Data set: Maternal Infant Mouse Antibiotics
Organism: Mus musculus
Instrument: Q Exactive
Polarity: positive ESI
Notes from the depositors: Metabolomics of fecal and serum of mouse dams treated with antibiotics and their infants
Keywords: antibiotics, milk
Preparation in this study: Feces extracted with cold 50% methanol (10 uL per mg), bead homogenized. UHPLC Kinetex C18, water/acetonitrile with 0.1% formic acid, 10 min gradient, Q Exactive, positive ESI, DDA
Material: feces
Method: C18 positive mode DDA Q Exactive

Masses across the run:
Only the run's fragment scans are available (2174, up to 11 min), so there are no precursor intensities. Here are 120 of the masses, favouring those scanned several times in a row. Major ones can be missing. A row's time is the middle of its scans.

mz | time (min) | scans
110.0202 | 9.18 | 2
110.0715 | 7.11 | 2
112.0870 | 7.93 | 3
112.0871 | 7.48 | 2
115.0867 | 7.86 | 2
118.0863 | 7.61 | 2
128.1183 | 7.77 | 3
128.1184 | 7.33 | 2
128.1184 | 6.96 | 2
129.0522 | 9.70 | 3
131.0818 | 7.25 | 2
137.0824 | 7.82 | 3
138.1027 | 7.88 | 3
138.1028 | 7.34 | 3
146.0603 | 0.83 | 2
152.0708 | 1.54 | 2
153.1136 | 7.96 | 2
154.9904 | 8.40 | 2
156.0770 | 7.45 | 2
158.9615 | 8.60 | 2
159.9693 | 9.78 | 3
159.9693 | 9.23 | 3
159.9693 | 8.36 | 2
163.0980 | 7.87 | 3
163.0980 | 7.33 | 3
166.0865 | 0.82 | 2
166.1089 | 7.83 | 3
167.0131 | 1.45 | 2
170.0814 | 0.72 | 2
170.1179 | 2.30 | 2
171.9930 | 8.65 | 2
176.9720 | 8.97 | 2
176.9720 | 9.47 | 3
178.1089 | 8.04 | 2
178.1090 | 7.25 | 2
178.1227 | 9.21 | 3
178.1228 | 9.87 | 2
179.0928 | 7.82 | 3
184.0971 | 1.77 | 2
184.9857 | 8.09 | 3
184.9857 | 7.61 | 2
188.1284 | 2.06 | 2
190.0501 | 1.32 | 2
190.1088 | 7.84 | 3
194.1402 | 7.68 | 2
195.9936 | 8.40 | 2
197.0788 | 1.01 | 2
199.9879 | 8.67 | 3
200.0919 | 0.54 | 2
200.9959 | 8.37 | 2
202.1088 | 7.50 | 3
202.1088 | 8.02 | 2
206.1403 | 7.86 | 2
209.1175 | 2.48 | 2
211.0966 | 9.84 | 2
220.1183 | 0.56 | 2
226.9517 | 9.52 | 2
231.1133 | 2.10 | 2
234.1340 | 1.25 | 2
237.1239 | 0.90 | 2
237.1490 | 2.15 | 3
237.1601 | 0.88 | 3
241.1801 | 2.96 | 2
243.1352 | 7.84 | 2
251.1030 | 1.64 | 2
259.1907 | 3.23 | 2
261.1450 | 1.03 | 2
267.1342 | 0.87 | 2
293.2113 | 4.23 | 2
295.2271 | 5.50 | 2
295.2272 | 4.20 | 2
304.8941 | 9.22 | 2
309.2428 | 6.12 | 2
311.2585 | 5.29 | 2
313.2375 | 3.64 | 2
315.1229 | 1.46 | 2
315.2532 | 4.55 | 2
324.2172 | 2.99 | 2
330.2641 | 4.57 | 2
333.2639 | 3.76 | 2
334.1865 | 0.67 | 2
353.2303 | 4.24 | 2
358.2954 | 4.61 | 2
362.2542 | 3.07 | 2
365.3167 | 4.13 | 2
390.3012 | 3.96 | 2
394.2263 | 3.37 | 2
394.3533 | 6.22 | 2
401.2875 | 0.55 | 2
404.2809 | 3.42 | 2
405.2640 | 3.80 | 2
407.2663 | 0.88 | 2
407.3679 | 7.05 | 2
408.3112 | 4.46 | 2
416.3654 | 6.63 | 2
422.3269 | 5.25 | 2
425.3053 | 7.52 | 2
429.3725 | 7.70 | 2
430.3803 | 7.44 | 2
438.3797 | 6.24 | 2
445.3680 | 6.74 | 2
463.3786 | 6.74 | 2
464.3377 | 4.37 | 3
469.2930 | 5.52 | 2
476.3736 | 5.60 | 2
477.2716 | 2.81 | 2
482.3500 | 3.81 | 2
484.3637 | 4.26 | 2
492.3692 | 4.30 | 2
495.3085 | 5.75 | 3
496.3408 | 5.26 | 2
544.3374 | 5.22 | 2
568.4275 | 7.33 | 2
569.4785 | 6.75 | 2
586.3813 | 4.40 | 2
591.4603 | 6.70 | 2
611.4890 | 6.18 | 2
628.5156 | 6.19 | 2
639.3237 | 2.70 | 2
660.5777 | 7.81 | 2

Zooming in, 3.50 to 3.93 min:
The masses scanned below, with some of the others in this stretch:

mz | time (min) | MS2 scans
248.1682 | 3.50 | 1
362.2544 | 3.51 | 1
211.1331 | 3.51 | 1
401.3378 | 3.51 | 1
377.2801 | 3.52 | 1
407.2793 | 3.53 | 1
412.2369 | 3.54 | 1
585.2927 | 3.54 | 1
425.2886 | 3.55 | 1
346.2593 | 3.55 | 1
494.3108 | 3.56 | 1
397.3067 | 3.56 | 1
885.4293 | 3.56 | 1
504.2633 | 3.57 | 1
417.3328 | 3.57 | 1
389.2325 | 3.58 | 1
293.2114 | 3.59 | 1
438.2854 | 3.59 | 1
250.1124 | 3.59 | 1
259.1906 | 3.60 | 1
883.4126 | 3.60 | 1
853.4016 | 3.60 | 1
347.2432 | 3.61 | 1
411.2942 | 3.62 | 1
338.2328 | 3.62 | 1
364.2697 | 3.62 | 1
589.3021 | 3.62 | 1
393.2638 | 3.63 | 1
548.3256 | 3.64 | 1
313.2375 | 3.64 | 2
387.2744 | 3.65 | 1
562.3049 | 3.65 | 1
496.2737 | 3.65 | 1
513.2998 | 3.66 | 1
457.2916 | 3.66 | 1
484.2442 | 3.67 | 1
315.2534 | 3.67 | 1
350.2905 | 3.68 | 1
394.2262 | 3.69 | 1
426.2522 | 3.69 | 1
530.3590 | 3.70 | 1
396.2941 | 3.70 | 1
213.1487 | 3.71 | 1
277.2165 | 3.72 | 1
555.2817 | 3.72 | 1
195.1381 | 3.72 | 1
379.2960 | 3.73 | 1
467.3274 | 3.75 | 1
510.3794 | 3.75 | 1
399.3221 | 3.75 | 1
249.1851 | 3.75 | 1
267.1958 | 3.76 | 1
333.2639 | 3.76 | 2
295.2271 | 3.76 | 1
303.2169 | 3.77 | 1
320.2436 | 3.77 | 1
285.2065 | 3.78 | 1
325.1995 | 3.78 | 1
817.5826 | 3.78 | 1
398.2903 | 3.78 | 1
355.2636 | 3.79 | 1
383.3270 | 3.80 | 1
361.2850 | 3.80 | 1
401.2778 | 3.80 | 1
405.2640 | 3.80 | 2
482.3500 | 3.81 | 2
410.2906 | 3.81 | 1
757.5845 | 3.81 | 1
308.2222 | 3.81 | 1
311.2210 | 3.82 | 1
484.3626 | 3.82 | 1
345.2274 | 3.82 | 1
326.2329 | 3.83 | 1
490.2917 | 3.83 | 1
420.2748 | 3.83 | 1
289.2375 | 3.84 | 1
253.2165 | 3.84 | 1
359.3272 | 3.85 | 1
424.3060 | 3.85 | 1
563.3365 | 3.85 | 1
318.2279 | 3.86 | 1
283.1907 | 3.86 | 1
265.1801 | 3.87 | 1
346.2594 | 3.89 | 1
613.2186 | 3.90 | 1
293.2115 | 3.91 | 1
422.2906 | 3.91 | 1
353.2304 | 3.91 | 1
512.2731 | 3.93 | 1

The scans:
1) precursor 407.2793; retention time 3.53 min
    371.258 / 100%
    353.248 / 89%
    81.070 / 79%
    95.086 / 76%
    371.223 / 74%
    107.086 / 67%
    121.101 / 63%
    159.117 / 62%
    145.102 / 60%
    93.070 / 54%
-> Ion C24H39O5+, likely [M+H]+ of C24H38O5; structure open.
Peak assignments: m/z 81.070 C6H9+; m/z 93.070 C7H9+; m/z 95.086 C7H11+; m/z 107.086 C8H11+; m/z 145.102 C11H13+; m/z 159.117 C12H15+; m/z 353.248 C24H33O2+; m/z 371.258 C24H35O3+

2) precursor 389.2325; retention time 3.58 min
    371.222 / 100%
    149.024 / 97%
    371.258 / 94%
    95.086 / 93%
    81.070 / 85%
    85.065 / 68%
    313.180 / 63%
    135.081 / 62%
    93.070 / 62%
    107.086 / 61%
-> Neutral losses: H2O to 371.222. Small ions: 135.081 C9H11O+, 107.086 C8H11+, 95.086 C7H11+, 93.070 C7H9+, 85.065 C5H9O+, 81.070 C6H9+. No confident formula. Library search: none.

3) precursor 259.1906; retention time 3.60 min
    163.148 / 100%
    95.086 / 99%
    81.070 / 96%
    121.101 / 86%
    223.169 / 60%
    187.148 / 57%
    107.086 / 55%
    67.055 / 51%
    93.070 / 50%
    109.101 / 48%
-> Ion C14H27O4+, likely [M+H]+ of C14H26O4; structure open.
Peak assignments: m/z 67.055 C5H7+; m/z 81.070 C6H9+; m/z 93.070 C7H9+; m/z 95.086 C7H11+; m/z 107.086 C8H11+; m/z 109.101 C8H13+; m/z 163.148 C12H19+; m/z 187.148 C14H19+; m/z 223.169 C14H23O2+

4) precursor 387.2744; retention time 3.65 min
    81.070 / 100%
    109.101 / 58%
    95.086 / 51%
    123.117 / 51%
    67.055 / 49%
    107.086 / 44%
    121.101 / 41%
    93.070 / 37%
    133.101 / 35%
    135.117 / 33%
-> Small ions: 123.117 C9H15+, 109.101 C8H13+, 107.086 C8H11+, 95.086 C7H11+, 93.070 C7H9+, 81.070 C6H9+, 67.055 C5H7+. No confident formula. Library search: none.

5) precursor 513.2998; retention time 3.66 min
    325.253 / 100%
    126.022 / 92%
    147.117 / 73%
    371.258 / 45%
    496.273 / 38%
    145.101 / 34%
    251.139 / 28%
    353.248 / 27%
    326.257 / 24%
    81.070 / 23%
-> Ion formula probably C26H45N2O6S+.
Peak assignments: m/z 81.070 C6H9+; m/z 126.022 C2H8NO3S+; m/z 145.101 C11H13+; m/z 147.117 C11H15+; m/z 251.139 C13H19N2O3+; m/z 325.253 C23H33O+; m/z 371.258 C24H35O3+; m/z 496.273 C26H42NO6S+

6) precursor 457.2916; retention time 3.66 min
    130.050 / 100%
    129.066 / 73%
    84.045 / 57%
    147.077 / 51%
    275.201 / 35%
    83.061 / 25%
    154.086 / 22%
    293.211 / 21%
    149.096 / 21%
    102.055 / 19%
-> Ion C23H41N2O7+, likely [M+H]+ of C23H40N2O7; structure open. Likely class: Carboxylic acids and derivatives.
Peak assignments: m/z 83.061 C4H7N2+; m/z 84.045 C4H6NO+; m/z 102.055 C4H8NO2+; m/z 129.066 C5H9N2O2+; m/z 130.050 C5H8NO3+; m/z 147.077 C5H11N2O3+; m/z 149.096 C10H13O+; m/z 154.086 C8H12NO2+; m/z 275.201 C18H27O2+; m/z 293.211 C18H29O3+

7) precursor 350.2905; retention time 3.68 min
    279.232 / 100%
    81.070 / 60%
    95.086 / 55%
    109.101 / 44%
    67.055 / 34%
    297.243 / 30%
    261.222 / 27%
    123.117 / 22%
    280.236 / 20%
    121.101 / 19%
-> Ion C18H40NO5+, likely [M+NH4]+ of C18H36O5; structure open. Likely class: Fatty Acyls.
Peak assignments: m/z 67.055 C5H7+; m/z 81.070 C6H9+; m/z 95.086 C7H11+; m/z 109.101 C8H13+; m/z 123.117 C9H15+; m/z 261.222 C18H29O+; m/z 279.232 C18H31O2+; m/z 297.243 C18H33O3+
Ranked candidates for C18H36O5 [M+NH4]+: Isophloionolic acid, O=C(O)CCCCCCCC(O)C(O)CCCCCCCCO, p=0.19; other, p=0.81

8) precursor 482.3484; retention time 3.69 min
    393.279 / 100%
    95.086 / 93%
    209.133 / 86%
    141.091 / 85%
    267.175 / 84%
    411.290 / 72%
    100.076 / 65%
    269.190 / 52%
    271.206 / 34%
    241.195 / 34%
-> Ion formula C27H48NO6+; adduct and structure open. Likely class: Steroids and steroid derivatives.
Peak assignments: m/z 95.086 C7H11+; m/z 141.091 C8H13O2+; m/z 209.133 C16H17+; m/z 241.195 C18H25+; m/z 393.279 C27H37O2+; m/z 411.290 C27H39O3+

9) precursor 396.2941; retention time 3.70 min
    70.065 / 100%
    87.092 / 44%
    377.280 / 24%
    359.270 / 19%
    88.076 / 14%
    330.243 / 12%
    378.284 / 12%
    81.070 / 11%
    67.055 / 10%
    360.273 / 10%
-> Ion formula probably C22H39N2O4+. The selected precursor is its M+1 isotope peak.

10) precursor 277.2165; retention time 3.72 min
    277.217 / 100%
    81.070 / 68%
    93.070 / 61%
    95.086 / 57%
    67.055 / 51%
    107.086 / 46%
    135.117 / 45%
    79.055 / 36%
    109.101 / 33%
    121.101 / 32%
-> Ion formula C18H29O2+; adduct and structure open.
Peak assignments: m/z 67.055 C5H7+; m/z 79.055 C6H7+; m/z 81.070 C6H9+; m/z 93.070 C7H9+; m/z 95.086 C7H11+; m/z 107.086 C8H11+; m/z 109.101 C8H13+; m/z 277.217 precursor

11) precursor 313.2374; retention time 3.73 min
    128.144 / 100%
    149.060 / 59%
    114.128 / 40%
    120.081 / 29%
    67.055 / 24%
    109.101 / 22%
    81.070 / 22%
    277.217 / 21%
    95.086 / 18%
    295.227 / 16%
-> Neutral losses: H2O to 295.227, 2 H2O to 277.217. Small ions: 128.144 C8H18N+, 120.081 C8H10N+, 114.128 C7H16N+, 109.101 C8H13+, 95.086 C7H11+, 81.070 C6H9+, 67.055 C5H7+. Often a marker: 120.081 (phenylalanine immonium); isomers are possible. No confident formula. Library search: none.

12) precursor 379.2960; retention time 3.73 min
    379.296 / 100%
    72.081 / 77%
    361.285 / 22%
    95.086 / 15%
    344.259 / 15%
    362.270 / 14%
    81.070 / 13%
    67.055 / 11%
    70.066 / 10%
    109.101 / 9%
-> Ion C22H39N2O3+, likely [M+H]+ of C22H38N2O3; structure open.
Peak assignments: m/z 67.055 C5H7+; m/z 70.066 C4H8N+; m/z 72.081 C4H10N+; m/z 81.070 C6H9+; m/z 95.086 C7H11+; m/z 109.101 C8H13+; m/z 344.259 C22H34NO2+; m/z 361.285 C22H37N2O2+; m/z 362.270 C22H36NO3+; m/z 379.296 precursor

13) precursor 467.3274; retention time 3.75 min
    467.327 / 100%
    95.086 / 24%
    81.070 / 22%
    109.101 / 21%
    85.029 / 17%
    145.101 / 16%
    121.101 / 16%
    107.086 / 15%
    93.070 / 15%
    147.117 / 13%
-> Formula candidates: C29H43N2O3+, score 0.83. Top candidate: [M+H]+ of C29H42N2O3. If C29H43N2O3+: fragments: 147.117 C11H15+, 145.101 C11H13+, 109.101 C8H13+, 107.086 C8H11+, 95.086 C7H11+, 93.070 C7H9+, 85.029 C4H5O2+, 81.070 C6H9+. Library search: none.

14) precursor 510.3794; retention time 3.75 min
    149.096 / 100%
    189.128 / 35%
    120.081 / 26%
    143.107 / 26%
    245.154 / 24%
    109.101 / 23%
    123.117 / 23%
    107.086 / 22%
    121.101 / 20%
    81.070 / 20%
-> Ion formula probably C29H52NO6+.
Peak assignments: m/z 81.070 C6H9+; m/z 107.086 C8H11+; m/z 109.101 C8H13+; m/z 123.117 C9H15+; m/z 143.107 C8H15O2+; m/z 149.096 C10H13O+; m/z 189.128 C13H17O+; m/z 245.154 C16H21O2+

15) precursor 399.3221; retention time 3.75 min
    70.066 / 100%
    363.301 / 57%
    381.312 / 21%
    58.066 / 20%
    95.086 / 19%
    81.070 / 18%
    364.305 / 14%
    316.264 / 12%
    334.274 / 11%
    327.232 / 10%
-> Ion C22H43N2O4+, likely [M+H]+ of C22H42N2O4; structure open.
Peak assignments: m/z 58.066 C3H8N+; m/z 70.066 C4H8N+; m/z 81.070 C6H9+; m/z 95.086 C7H11+; m/z 316.264 C21H34NO+; m/z 334.274 C21H36NO2+; m/z 363.301 C22H39N2O2+; m/z 381.312 C22H41N2O3+

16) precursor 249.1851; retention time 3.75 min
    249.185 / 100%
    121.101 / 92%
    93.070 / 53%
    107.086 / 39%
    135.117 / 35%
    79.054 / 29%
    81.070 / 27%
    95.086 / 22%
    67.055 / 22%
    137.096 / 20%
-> Ion formula C16H25O2+; adduct and structure open.
Peak assignments: m/z 67.055 C5H7+; m/z 79.054 C6H7+; m/z 81.070 C6H9+; m/z 93.070 C7H9+; m/z 95.086 C7H11+; m/z 107.086 C8H11+; m/z 137.096 C9H13O+; m/z 249.185 precursor

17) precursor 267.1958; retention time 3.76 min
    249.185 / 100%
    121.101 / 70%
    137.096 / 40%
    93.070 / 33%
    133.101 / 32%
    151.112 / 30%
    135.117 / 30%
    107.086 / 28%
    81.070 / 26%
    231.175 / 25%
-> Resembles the [M+H-2H2O]+ spectrum of FA 18:2;O3 (m/z 293.2111); the precursor differs by -C2H2. Ion formula C16H27O3+. The formula is firmer than the structure.
Peak assignments: m/z 81.070 C6H9+; m/z 93.070 C7H9+; m/z 107.086 C8H11+; m/z 137.096 C9H13O+; m/z 151.112 C10H15O+; m/z 231.175 C16H23O+; m/z 249.185 C16H25O2+

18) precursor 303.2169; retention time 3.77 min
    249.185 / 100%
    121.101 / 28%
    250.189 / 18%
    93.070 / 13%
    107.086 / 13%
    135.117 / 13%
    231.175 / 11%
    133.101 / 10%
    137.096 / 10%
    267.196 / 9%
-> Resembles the [M+H]+ spectrum of 13,14-dihydro Prostaglandin F1-alpha (CCCCCC(O)CCC1C(O)CC(O)C1CCCCCCC(=O)O, m/z 359.2792); the precursor differs by -C4H8. Ion C16H31O5+, neutral C16H30O5. The link is tentative.
Peak assignments: m/z 93.070 C7H9+; m/z 107.086 C8H11+; m/z 231.175 C16H23O+; m/z 249.185 C16H25O2+; m/z 267.196 C16H27O3+

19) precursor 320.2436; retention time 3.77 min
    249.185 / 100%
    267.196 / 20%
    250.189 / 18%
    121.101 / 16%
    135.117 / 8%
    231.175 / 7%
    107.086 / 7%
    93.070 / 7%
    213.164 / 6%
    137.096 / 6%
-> Comes out with scan 18, and together they fit one molecule, C16H30O5, as [M+H]+ there and [M+NH4]+ here. So this ion is probably C16H34NO5+.
Peak assignments: m/z 93.070 C7H9+; m/z 107.086 C8H11+; m/z 137.096 C9H13O+; m/z 231.175 C16H23O+; m/z 249.185 C16H25O2+; m/z 267.196 C16H27O3+

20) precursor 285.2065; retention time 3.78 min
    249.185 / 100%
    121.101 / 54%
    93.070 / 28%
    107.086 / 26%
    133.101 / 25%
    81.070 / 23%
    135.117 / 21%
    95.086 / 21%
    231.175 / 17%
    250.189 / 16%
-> Appears at about the same time as scan 18, and together they fit one molecule, C16H30O5, as [M+H]+ there and [M+H-H2O]+ here. The ion is then C16H29O4+.
Peak assignments: m/z 81.070 C6H9+; m/z 93.070 C7H9+; m/z 95.086 C7H11+; m/z 107.086 C8H11+; m/z 231.175 C16H23O+; m/z 249.185 C16H25O2+

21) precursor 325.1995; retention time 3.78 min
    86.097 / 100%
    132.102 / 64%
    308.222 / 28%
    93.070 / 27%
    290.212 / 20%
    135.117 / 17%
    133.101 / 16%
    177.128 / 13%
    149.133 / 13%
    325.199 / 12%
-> Elutes with scan 18, and the two masses fit one molecule, C16H30O5, as [M+H]+ there and [M+Na]+ here. Without that clue: Small ions: 149.133 C11H17+, 132.102 C6H14NO2+, 93.070 C7H9+, 86.097 C5H12N+. Often a marker: 86.097 (leucine or isoleucine immonium); isomers are possible. No confident formula. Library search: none.

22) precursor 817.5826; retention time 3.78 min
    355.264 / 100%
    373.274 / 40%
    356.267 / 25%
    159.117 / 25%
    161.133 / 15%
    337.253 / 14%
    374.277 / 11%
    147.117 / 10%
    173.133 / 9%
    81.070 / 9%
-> Ion formula C48H81O10+; adduct and structure open. Likely class: Steroids and steroid derivatives.
Peak assignments: m/z 81.070 C6H9+; m/z 147.117 C11H15+; m/z 159.117 C12H15+; m/z 161.133 C12H17+; m/z 173.133 C13H17+; m/z 337.253 C24H33O+; m/z 355.264 C24H35O2+; m/z 373.274 C24H37O3+

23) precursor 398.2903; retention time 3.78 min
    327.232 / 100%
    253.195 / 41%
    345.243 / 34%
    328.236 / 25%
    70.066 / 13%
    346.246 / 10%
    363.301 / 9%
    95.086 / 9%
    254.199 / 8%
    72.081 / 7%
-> Ion C22H40NO5+, likely [M+NH4]+ of C22H36O5; structure open. Likely class: Steroids and steroid derivatives.
Peak assignments: m/z 95.086 C7H11+; m/z 253.195 C19H25+; m/z 327.232 C22H31O2+; m/z 345.243 C22H33O3+
Ranked candidates for C22H36O5 [M+NH4]+: Bisnorcholic acid, CC(C(=O)O)C1CCC2C3C(O)CC4CC(O)CCC4(C)C3CC(O)C12C, p=0.19; Dinoravicholic acid, CC(C(=O)O)C1C(O)CC2C3C(O)CC4CC(O)CCC4(C)C3CCC21C, p=0.05; CC12CCC(O)CC1CC(O)C1C3CCC(CCCC(=O)O)C3C(O)CC12, p=0.05; Dinorhyocholic acid, CC(C(=O)O)C1CCC2C3C(O)C(O)C4CC(O)CCC4(C)C3CCC12C, p=0.03; CC(C(=O)O)C1CCC2C3CCC4CC(O)(O)CCC4(C)C3CC(O)C12C, p=0.03; other, p=0.65

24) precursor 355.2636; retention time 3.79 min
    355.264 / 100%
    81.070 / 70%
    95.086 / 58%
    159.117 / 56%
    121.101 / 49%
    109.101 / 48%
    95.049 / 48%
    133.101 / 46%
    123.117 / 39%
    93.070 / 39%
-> Ion formula C24H35O2+; adduct and structure open.
Peak assignments: m/z 81.070 C6H9+; m/z 93.070 C7H9+; m/z 95.049 C6H7O+; m/z 95.086 C7H11+; m/z 109.101 C8H13+; m/z 123.117 C9H15+; m/z 159.117 C12H15+; m/z 355.264 precursor
Ranked candidates for C24H38O4 [M+H-2H2O]+: Apocholic acid, CC(CCC(=O)O)C1CCC2=C3CCC4CC(O)CCC4(C)C3CC(O)C21C, p=0.27; CC(CCC(=O)O)C1CCC2C3C(O)CC4CCC=CC4(C)C3CC(O)C12C, p=0.11; other, p=0.62

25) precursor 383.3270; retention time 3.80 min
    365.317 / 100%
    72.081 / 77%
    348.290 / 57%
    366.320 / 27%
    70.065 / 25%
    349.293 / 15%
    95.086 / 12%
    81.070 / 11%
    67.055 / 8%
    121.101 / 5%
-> Ion C22H43N2O3+, likely [M+H]+ of C22H42N2O3; structure open.
Peak assignments: m/z 67.055 C5H7+; m/z 70.065 C4H8N+; m/z 72.081 C4H10N+; m/z 81.070 C6H9+; m/z 95.086 C7H11+; m/z 348.290 C22H38NO2+; m/z 365.317 C22H41N2O2+

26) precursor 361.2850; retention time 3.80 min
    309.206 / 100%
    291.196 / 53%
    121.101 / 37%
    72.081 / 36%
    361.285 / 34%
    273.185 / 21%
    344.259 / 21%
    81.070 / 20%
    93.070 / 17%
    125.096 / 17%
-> Elutes with scan 12, and together they fit one molecule, C22H38N2O3, as [M+H]+ there and [M+H-H2O]+ here. So this ion is probably C22H37N2O2+.
Peak assignments: m/z 72.081 C4H10N+; m/z 81.070 C6H9+; m/z 93.070 C7H9+; m/z 125.096 C8H13O+; m/z 273.185 C18H25O2+; m/z 344.259 C22H34NO2+; m/z 361.285 precursor

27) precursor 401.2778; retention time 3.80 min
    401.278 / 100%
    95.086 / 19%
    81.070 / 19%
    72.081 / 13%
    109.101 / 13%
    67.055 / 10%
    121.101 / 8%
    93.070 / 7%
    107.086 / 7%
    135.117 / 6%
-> Appears at about the same time as scan 12, and together they fit one molecule, C22H38N2O3, as [M+H]+ there and [M+Na]+ here. That would make the ion C22H38N2NaO3+.
Peak assignments: m/z 67.055 C5H7+; m/z 72.081 C4H10N+; m/z 81.070 C6H9+; m/z 93.070 C7H9+; m/z 95.086 C7H11+; m/z 107.086 C8H11+; m/z 109.101 C8H13+; m/z 401.278 precursor

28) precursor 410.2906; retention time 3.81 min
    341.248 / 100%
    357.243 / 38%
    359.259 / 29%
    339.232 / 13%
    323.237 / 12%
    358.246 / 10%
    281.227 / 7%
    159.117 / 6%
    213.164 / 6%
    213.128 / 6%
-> Ion C23H40NO5+, likely [M+NH4]+ of C23H36O5; structure open.

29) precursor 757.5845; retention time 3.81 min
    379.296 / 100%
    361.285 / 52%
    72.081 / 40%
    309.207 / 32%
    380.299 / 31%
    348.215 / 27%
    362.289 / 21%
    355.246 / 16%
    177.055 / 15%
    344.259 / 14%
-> Appears at about the same time as scan 12, and the two masses fit one molecule, C22H38N2O3, as [M+H]+ there and [2M+H]+ here. That would make the ion C44H77N4O6+.
Peak assignments: m/z 72.081 C4H10N+; m/z 177.055 C10H9O3+; m/z 309.207 C18H29O4+; m/z 344.259 C22H34NO2+; m/z 355.246 C18H33N3O4+•; m/z 361.285 C22H37N2O2+; m/z 379.296 C22H39N2O3+

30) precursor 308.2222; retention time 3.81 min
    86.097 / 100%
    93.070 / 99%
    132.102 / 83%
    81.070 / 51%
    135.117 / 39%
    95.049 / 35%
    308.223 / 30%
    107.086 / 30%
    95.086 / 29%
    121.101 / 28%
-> Ion formula C18H30NO3+; adduct and structure open. Likely class: Carboxylic acids and derivatives.
Peak assignments: m/z 81.070 C6H9+; m/z 86.097 C5H12N+; m/z 93.070 C7H9+; m/z 95.049 C6H7O+; m/z 95.086 C7H11+; m/z 107.086 C8H11+; m/z 132.102 C6H14NO2+; m/z 308.223 precursor

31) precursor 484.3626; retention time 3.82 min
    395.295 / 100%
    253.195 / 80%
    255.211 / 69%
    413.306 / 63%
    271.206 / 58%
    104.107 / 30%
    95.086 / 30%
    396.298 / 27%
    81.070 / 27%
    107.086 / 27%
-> Ion formula C27H50NO6+; adduct and structure open. Likely class: Steroids and steroid derivatives.
Peak assignments: m/z 81.070 C6H9+; m/z 95.086 C7H11+; m/z 107.086 C8H11+; m/z 253.195 C19H25+; m/z 255.211 C19H27+; m/z 395.295 C27H39O2+; m/z 413.306 C27H41O3+

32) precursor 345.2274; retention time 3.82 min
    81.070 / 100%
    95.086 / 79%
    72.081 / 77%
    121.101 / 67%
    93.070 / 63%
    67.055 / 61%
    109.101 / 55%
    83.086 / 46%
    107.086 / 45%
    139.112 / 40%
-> Small ions: 139.112 C9H15O+, 109.101 C8H13+, 107.086 C8H11+, 95.086 C7H11+, 93.070 C7H9+, 83.086 C6H11+, 81.070 C6H9+, 72.081 C4H10N+, 67.055 C5H7+. No confident formula. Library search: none.

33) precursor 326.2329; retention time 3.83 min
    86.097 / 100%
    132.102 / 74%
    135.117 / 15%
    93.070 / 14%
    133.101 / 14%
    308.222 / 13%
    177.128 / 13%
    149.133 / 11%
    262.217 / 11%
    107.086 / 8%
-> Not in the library, but it fragments like 3-hydroxylauroyl leucine (CCCCCCCCCC(O)CC(=O)NC(CC(C)C)C(=O)O) offset by -4.0313 = -H4. So [M+H]+ of C18H31NO4. Most simply four fewer hydrogens (two more double bonds or rings), position undetermined. The scaffold is a hypothesis.
Peak assignments: m/z 86.097 C5H12N+; m/z 93.070 C7H9+; m/z 107.086 C8H11+; m/z 132.102 C6H14NO2+; m/z 177.128 C12H17O+; m/z 262.217 C17H28NO+; m/z 308.222 C18H30NO3+

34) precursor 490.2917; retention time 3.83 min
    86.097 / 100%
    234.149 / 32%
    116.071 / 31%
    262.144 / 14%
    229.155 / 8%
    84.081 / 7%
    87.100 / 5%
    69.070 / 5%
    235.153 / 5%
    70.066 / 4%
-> Ion formula probably C26H40N3O6+. Likely class: Carboxylic acids and derivatives.
Peak assignments: m/z 69.070 C5H9+; m/z 70.066 C4H8N+; m/z 84.081 C5H10N+; m/z 86.097 C5H12N+; m/z 116.071 C5H10NO2+; m/z 229.155 C11H21N2O3+; m/z 234.149 C14H20NO2+; m/z 262.144 C15H20NO3+

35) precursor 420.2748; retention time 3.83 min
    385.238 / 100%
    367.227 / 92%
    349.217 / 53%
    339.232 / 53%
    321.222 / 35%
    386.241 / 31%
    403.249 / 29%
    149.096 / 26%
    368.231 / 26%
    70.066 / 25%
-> Ion formula C24H38NO5+; adduct and structure open. Likely class: Steroids and steroid derivatives.
Peak assignments: m/z 149.096 C10H13O+; m/z 321.222 C23H29O+; m/z 339.232 C23H31O2+; m/z 349.217 C24H29O2+; m/z 367.227 C24H31O3+; m/z 385.238 C24H33O4+; m/z 403.249 C24H35O5+

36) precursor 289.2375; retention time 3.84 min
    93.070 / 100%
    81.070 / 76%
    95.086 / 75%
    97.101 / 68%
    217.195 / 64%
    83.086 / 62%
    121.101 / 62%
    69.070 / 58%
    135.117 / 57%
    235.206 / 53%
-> Ion C16H33O4+, likely [M+H]+ of C16H32O4; structure open. Likely class: Fatty Acyls.
Peak assignments: m/z 69.070 C5H9+; m/z 81.070 C6H9+; m/z 83.086 C6H11+; m/z 93.070 C7H9+; m/z 95.086 C7H11+; m/z 97.101 C7H13+; m/z 217.195 C16H25+; m/z 235.206 C16H27O+
Ranked candidates for C16H32O4 [M+H]+: 10,16-dihydroxyhexadecanoic acid, O=C(O)CCCCCCCCC(O)CCCCCCO, p=0.13; 9,16-dihydroxy-palmitic acid, O=C(O)CCCCCCCC(O)CCCCCCCO, p=0.05; 11,16-dihydroxyhexadecanoic acid, O=C(O)CCCCCCCCCC(O)CCCCCO, p=0.03; other, p=0.79

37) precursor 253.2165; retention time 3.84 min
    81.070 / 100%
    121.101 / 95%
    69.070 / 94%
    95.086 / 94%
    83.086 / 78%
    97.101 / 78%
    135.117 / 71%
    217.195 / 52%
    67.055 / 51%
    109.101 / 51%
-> Comes out with scan 36, and the two masses fit one molecule, C16H32O4, as [M+H]+ there and [M+H-2H2O]+ here. Without that clue: Neutral losses: 2 H2O to 217.195. Small ions: 109.101 C8H13+, 97.101 C7H13+, 95.086 C7H11+, 83.086 C6H11+, 81.070 C6H9+, 69.070 C5H9+, 67.055 C5H7+. No confident formula. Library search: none.

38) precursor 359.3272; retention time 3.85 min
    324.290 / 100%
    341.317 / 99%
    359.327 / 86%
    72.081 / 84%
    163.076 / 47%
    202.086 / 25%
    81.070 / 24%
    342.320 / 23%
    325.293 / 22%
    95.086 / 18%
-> Ion C20H43N2O3+, likely [M+H]+ of C20H42N2O3; structure open.
Peak assignments: m/z 72.081 C4H10N+; m/z 81.070 C6H9+; m/z 95.086 C7H11+; m/z 324.290 C20H38NO2+; m/z 341.317 C20H41N2O2+; m/z 359.327 precursor
Ranked candidates for C20H42N2O3 [M+H]+: NCCCCNC(=O)CCCCCCCCC(O)CCCCCCO (in silico), p=0.06; NCCCCNC(=O)CCCCCCCC(O)CCCCCCCO (in silico), p=0.05; other, p=0.89

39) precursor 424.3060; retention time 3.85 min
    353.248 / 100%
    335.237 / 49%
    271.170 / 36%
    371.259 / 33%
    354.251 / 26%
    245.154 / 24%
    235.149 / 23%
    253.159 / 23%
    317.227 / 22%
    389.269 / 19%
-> [M+NH4]+ of C24H38O5; best candidate, uncertain: 7-Ketodeoxycholic acid, CC(CCC(=O)O)C1CCC2C3C(=O)CC4CC(O)CCC4(C)C3CC(O)C12C. Likely class: Steroids and steroid derivatives.
Peak assignments: m/z 335.237 C24H31O+; m/z 353.248 C24H33O2+; m/z 371.259 C24H35O3+; m/z 389.269 C24H37O4+
Ranked candidates for C24H38O5 [M+NH4]+: 7-Ketodeoxycholic acid, CC(CCC(=O)O)C1CCC2C3C(=O)CC4CC(O)CCC4(C)C3CC(O)C12C, p=0.66; other, p=0.34

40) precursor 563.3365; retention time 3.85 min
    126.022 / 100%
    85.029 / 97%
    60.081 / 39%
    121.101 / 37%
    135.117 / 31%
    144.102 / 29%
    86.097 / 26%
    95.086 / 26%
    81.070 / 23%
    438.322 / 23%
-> Ion C27H51N2O8S+, likely [M+H]+ of C27H50N2O8S; structure open.
Peak assignments: m/z 60.081 C3H10N+; m/z 81.070 C6H9+; m/z 85.029 C4H5O2+; m/z 86.097 C5H12N+; m/z 95.086 C7H11+; m/z 126.022 C2H8NO3S+; m/z 144.102 C7H14NO2+; m/z 438.322 C25H44NO5+
Ranked candidates for C27H50N2O8S [M+H]+: C[N+](C)(C)CC(CC(=O)[O-])OC(=O)CCCCCCCC=CCCCCCCCC(=O)NCCS(=O)(=O)O (in silico), p=0.19; other, p=0.81

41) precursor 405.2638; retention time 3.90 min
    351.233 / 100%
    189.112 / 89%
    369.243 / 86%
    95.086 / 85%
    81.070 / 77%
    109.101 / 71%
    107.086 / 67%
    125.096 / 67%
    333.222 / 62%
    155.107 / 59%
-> Formula C24H36O5 ([M+H]+), rings plus double bonds: 7. No structure assigned.
Peak assignments: m/z 81.070 C6H9+; m/z 95.086 C7H11+; m/z 107.086 C8H11+; m/z 109.101 C8H13+; m/z 125.096 C8H13O+; m/z 155.107 C9H15O2+; m/z 189.112 C9H17O4+; m/z 333.222 C24H29O+; m/z 351.233 C24H31O2+; m/z 369.243 C24H33O3+

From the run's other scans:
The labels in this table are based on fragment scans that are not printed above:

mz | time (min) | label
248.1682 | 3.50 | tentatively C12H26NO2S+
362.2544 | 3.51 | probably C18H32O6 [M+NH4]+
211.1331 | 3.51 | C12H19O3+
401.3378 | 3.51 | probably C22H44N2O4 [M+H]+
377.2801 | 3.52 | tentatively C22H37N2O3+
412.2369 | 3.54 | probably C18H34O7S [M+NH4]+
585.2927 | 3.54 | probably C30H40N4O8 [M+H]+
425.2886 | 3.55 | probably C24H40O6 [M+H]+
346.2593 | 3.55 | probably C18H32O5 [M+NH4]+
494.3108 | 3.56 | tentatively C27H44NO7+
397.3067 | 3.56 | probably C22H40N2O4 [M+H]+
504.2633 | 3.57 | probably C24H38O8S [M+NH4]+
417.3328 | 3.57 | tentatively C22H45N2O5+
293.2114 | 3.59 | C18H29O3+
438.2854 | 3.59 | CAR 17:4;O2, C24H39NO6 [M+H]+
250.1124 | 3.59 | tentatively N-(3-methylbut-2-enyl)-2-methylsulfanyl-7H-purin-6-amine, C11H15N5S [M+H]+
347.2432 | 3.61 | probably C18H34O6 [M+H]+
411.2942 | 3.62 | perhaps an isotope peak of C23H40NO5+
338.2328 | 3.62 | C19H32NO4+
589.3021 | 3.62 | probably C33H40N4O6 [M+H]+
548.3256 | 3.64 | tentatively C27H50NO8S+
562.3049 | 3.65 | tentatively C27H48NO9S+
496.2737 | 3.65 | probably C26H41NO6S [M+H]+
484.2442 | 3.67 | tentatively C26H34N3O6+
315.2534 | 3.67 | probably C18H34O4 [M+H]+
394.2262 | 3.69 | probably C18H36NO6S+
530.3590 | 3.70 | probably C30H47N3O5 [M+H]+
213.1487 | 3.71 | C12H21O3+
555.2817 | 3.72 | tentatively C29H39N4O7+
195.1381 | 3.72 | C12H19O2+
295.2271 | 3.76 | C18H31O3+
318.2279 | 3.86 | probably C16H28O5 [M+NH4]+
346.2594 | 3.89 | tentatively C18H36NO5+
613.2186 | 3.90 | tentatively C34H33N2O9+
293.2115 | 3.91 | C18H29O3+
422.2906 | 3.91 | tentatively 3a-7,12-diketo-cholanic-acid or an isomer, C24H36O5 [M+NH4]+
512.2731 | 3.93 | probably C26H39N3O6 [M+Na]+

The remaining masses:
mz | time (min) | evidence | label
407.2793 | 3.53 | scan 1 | probably C24H38O5 [M+H]+
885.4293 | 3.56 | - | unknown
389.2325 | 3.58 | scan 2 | unknown
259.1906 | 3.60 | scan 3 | probably C14H26O4 [M+H]+
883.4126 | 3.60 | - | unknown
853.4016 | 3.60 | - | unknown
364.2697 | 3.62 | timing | probably [M+NH4]+ of the molecule that gives 347.2432 (C18H34O6)
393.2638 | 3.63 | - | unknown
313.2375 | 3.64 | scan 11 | unknown
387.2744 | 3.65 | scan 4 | unknown
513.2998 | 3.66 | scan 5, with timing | probably [M+NH4]+ of the molecule that gives 496.2737 (C26H41NO6S)
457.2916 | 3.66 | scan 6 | probably C23H40N2O7 [M+H]+
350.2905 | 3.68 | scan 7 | probably C18H36O5 [M+NH4]+
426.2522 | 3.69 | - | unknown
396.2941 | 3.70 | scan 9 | perhaps an isotope peak of C22H39N2O4+
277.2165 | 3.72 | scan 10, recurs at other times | C18H29O2+ (perhaps background, or a peak's tail)
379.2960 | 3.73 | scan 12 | probably C22H38N2O3 [M+H]+
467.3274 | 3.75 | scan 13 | unknown
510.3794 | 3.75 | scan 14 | tentatively C29H52NO6+
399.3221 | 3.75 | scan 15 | probably C22H42N2O4 [M+H]+
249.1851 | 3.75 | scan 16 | C16H25O2+
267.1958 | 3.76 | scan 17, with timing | probably [M+H-2H2O]+ of the molecule that gives 303.2169 (C16H30O5)
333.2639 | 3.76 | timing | probably [M+H]+ of the molecule that gives 350.2905 (C18H36O5)
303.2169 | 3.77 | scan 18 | probably C16H30O5 [M+H]+
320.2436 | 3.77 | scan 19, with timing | probably [M+NH4]+ of the molecule that gives 303.2169 (C16H30O5)
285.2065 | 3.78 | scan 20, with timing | probably [M+H-H2O]+ of the molecule that gives 303.2169 (C16H30O5)
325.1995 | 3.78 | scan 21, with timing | probably [M+Na]+ of the molecule that gives 303.2169 (C16H30O5)
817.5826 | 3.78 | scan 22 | C48H81O10+
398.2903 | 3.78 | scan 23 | probably C22H36O5 [M+NH4]+
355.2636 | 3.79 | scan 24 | C24H35O2+
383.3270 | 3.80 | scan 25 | probably C22H42N2O3 [M+H]+
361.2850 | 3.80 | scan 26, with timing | probably [M+H-H2O]+ of the molecule that gives 379.2960 (C22H38N2O3)
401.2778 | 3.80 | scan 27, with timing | probably [M+Na]+ of the molecule that gives 379.2960 (C22H38N2O3)
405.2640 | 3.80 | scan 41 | probably C24H36O5 [M+H]+
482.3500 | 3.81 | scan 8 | C27H48NO6+
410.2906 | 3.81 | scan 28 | probably C23H36O5 [M+NH4]+
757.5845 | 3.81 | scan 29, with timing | probably [2M+H]+ of the molecule that gives 379.2960 (C22H38N2O3)
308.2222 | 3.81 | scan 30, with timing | probably [M+H-H2O]+ of the molecule that gives 326.2329 (C18H31NO4)
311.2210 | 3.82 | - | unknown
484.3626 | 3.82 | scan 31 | C27H50NO6+
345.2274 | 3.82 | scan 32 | unknown
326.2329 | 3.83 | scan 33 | probably C18H31NO4 [M+H]+
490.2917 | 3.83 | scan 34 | tentatively C26H40N3O6+
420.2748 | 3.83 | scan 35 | C24H38NO5+
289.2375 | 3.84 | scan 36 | probably C16H32O4 [M+H]+
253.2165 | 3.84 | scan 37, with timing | probably [M+H-2H2O]+ of the molecule that gives 289.2375 (C16H32O4)
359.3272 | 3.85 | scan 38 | probably C20H42N2O3 [M+H]+
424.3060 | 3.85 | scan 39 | tentatively 7-Ketodeoxycholic acid, C24H38O5 [M+NH4]+
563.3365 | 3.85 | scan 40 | probably C27H50N2O8S [M+H]+
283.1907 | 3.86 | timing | probably [M+H-H2O]+ of the molecule that gives 318.2279 (C16H28O5)
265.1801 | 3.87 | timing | probably [M+H-2H2O]+ of the molecule that gives 318.2279 (C16H28O5)
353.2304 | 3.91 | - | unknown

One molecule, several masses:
- At 3.61 min, 2 masses probably come from one molecule, C18H34O6: 347.2432 [M+H]+ and 364.2697 [M+NH4]+.
- At 3.65 min, 2 masses probably come from one molecule, C26H41NO6S: 496.2737 [M+H]+ and 513.2998 [M+NH4]+.
- At 3.68 min, 2 masses probably come from one molecule, C18H36O5: 350.2905 [M+NH4]+ and 333.2639 [M+H]+.
- At 3.73 min, 4 masses probably come from one molecule, C22H38N2O3: 379.2960 [M+H]+, 401.2778 [M+Na]+, 361.2850 [M+H-H2O]+ and 757.5845 [2M+H]+.
- At 3.77 min, 5 masses probably come from one molecule, C16H30O5: 303.2169 [M+H]+, 325.1995 [M+Na]+, 320.2436 [M+NH4]+, 285.2065 [M+H-H2O]+ and 267.1958 [M+H-2H2O]+.
- At 3.83 min, 2 masses probably come from one molecule, C18H31NO4: 326.2329 [M+H]+ and 308.2222 [M+H-H2O]+.
- At 3.84 min, 2 masses probably come from one molecule, C16H32O4: 289.2375 [M+H]+ and 253.2165 [M+H-2H2O]+.
- At 3.86 min, 3 masses probably come from one molecule, C16H28O5: 318.2279 [M+NH4]+, 283.1907 [M+H-H2O]+ and 265.1801 [M+H-2H2O]+.